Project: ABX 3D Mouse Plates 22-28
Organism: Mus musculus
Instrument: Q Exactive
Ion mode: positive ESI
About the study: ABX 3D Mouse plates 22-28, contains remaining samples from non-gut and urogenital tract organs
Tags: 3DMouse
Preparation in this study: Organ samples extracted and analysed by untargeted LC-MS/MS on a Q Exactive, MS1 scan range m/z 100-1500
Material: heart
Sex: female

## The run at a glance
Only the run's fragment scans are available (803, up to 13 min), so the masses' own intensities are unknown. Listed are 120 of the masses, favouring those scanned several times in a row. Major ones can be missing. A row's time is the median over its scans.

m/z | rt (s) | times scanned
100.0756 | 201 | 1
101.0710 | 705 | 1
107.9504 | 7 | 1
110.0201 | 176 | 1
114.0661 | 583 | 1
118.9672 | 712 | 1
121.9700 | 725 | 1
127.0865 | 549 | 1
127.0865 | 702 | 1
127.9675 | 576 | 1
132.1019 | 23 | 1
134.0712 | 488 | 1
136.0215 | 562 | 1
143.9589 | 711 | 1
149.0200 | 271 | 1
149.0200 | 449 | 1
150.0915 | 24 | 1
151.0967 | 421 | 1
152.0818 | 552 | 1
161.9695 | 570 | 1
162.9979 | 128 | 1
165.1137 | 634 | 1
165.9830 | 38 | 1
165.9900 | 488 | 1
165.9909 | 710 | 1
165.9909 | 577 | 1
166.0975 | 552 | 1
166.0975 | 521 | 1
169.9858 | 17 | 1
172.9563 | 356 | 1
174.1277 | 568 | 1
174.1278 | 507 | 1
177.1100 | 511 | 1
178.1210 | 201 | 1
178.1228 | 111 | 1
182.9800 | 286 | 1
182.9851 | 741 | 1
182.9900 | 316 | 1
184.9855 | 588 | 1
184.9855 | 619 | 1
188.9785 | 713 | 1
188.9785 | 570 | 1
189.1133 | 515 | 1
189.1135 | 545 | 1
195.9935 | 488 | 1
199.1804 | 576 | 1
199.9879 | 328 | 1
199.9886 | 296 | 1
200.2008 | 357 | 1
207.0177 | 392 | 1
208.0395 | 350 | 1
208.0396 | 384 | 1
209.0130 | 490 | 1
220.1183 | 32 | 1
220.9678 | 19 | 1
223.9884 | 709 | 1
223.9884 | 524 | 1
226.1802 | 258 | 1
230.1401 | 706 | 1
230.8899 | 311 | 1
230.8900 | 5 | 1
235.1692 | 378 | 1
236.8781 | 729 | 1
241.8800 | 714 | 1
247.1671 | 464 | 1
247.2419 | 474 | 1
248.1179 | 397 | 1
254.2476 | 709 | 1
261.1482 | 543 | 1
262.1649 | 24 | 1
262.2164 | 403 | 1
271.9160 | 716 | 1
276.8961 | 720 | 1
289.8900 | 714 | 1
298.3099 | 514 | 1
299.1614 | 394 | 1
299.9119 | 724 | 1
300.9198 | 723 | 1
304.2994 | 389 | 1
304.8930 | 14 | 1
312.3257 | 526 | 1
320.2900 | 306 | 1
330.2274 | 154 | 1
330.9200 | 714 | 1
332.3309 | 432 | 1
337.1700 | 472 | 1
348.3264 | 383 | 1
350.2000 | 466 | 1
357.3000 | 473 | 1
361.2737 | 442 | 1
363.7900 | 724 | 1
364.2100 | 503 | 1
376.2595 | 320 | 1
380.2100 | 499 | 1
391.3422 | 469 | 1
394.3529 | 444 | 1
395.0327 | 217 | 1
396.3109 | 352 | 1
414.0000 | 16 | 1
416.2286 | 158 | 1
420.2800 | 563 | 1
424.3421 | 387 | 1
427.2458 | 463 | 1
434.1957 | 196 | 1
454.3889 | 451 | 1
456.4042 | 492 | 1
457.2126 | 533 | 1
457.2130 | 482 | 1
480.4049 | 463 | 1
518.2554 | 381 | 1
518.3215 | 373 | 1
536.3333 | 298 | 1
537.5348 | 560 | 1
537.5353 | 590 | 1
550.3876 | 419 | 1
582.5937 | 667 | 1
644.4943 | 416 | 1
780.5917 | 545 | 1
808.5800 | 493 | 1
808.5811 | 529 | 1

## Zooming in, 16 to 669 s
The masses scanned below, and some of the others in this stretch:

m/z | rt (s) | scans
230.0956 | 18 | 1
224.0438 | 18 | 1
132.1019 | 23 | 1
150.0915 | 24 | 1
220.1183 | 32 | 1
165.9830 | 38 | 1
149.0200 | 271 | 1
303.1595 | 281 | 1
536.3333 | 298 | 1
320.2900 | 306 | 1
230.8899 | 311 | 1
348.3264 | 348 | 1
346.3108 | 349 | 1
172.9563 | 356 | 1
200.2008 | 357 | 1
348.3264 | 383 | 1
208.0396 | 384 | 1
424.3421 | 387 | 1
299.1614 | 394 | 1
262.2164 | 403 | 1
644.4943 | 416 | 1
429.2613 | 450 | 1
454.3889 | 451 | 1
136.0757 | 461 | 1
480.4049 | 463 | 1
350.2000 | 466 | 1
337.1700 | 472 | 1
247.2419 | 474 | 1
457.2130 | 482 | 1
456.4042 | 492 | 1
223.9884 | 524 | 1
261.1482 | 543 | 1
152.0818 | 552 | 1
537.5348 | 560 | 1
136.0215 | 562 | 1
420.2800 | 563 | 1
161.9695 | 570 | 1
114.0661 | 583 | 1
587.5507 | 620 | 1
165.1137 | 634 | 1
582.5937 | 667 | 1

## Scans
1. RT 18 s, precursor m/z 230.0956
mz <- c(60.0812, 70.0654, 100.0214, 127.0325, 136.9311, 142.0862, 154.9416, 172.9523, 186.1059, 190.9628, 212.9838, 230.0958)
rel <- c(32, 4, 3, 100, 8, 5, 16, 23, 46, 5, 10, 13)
Formula C9H16N3O2S, ion [M]+. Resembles Ergothioneine (C[N+](C)(C)C(Cc1c[nH]c(=S)[nH]1)C(=O)O) but not peak for peak; possibly an isomer. Class: Organic acids and derivatives / Carboxylic acids and derivatives.

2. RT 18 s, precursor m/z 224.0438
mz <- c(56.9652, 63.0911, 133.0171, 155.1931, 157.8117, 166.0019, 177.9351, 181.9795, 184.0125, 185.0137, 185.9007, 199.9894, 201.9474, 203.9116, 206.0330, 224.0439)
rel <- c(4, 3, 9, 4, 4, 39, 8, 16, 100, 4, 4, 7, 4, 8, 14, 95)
Likely metal adduct ion.

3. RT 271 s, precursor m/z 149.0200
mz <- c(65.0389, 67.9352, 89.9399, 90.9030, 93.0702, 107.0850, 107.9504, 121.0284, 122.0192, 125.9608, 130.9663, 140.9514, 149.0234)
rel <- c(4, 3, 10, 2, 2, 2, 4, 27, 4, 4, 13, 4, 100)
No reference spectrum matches. No formula scored well. Small ions: 65.0389 C5H5+.

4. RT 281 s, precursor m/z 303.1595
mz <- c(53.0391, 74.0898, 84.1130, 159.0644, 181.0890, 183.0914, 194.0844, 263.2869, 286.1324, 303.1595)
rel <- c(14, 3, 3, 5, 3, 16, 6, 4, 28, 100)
Tentative composition C18H23O4+. May be an in-source fragment.

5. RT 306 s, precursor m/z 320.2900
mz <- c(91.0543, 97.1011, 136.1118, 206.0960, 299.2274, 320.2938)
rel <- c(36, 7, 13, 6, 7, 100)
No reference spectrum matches. No formula scored well. Small ions: 97.1011 C7H13+, 91.0543 C7H7+. Commonly read as 91.0543 (benzyl or tropylium), though other structures fit.

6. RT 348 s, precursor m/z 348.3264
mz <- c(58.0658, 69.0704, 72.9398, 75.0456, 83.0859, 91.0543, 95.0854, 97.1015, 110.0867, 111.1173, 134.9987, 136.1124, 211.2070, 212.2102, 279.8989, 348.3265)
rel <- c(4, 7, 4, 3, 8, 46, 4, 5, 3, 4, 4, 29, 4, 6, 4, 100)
Ion formula C23H42NO+; adduct and structure open. Class: Benzene and substituted derivatives.

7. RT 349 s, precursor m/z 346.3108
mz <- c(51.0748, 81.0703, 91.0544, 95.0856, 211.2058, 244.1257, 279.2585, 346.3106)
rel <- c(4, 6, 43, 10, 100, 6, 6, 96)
Likely formula C23H40NO ([M]+, ion C23H40NO+). Class: Benzene and substituted derivatives.
Ranked candidates for C23H40NO [M]+:
- CCCCCCCCCCC(=O)CCC[N+](C)(C)Cc1ccccc1 (in silico): 17%
- other: 83%

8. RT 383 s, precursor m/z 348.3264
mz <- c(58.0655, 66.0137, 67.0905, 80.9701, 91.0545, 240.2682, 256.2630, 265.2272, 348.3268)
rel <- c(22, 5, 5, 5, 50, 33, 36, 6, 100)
Ion formula C23H42NO+; adduct and structure open. Class: Benzene and substituted derivatives.

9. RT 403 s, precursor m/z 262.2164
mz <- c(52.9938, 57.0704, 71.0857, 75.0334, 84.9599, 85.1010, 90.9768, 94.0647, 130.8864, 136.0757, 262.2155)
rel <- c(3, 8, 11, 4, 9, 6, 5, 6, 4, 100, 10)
Tentative composition C17H28NO+.

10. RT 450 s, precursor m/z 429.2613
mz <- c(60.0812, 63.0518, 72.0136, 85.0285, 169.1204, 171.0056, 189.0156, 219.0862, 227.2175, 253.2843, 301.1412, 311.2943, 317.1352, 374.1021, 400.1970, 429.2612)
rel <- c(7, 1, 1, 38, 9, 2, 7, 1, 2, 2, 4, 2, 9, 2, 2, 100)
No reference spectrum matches. No formula scored well. Small ions: 85.0285 C4H5O2+, 60.0812 C3H10N+. Commonly read as 85.0285 (the acylcarnitine marker), though other structures fit.

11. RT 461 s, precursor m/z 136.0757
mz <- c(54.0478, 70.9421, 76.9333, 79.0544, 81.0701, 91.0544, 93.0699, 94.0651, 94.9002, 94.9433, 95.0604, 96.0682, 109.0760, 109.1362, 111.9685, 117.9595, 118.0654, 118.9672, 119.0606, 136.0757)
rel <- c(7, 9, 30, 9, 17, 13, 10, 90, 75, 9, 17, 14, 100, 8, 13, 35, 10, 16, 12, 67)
Ion formula C8H10NO+; adduct and structure open.

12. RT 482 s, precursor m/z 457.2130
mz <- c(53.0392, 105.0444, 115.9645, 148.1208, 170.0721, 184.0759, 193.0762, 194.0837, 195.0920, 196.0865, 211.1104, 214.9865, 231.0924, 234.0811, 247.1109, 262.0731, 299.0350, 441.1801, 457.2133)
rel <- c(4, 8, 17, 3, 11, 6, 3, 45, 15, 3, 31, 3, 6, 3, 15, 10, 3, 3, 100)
Likely Sudan Black B, CC1(C)Nc2cccc3c(N=Nc4ccc(N=Nc5ccccc5)c5ccccc45)ccc(c23)N1 (C29H24N6, [M+H]+). Class: Quinolines and derivatives.
Ranked candidates for C29H24N6 [M+H]+:
- Sudan Black B, CC1(C)Nc2cccc3c(N=Nc4ccc(N=Nc5ccccc5)c5ccccc45)ccc(c23)N1: 78%
- CC1(C)Nc2cccc3ccc(N=Nc4ccc(N=Nc5ccccc5)c5ccccc45)c(c23)N1: 3%
- other: 19%

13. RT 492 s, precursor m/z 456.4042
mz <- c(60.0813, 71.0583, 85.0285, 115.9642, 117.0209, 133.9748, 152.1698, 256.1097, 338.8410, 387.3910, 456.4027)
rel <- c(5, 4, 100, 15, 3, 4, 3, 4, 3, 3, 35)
Ion formula C27H54NO4+; adduct and structure open. A better scan would help confirm this.

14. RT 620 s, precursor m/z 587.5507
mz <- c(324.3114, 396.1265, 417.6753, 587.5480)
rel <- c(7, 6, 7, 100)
Tentative composition C36H72N2NaO2+. This ion alone may not settle the call.

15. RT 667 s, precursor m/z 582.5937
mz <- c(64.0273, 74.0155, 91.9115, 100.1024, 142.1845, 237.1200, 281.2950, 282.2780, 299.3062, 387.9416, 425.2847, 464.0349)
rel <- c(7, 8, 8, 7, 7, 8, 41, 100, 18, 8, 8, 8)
Tentative composition C36H76N3O2+.

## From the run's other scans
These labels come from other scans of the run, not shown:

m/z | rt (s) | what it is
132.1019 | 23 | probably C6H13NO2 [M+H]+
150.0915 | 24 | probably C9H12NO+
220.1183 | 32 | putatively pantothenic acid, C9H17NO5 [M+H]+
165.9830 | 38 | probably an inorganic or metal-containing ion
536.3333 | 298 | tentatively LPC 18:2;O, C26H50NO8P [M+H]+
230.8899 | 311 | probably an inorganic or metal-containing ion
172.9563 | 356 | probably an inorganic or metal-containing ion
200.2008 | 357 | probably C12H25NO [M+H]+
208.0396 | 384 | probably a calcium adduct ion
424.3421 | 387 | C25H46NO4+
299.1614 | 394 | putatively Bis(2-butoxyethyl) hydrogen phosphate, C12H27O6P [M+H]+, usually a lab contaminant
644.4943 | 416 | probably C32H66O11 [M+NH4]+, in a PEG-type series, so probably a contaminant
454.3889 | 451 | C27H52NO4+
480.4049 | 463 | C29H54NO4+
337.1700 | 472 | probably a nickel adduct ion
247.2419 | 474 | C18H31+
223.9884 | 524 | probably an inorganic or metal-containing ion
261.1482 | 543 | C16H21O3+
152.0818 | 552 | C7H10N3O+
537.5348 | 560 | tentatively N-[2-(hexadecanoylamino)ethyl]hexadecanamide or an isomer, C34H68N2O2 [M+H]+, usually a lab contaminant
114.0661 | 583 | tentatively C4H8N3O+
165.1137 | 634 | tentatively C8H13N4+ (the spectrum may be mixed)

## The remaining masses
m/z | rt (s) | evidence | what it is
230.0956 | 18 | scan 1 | tentatively Ergothioneine or an isomer, C9H16N3O2S [M]+
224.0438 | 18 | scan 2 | probably a metal adduct ion
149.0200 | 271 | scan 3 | not assigned
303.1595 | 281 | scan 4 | tentatively C18H23O4+
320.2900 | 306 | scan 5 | not assigned
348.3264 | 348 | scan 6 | C23H42NO+
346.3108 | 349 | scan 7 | probably C23H40NO [M]+
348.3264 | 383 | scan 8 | C23H42NO+
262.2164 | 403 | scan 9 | tentatively C17H28NO+
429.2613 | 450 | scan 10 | not assigned
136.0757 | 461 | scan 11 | probably C8H10NO+
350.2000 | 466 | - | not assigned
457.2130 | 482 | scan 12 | likely Sudan Black B, C29H24N6 [M+H]+, usually a lab contaminant
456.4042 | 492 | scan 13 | probably C27H54NO4+
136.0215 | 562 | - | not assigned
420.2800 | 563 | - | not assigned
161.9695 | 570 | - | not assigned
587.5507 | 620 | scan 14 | tentatively C36H72N2NaO2+
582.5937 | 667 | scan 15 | tentatively C36H76N3O2+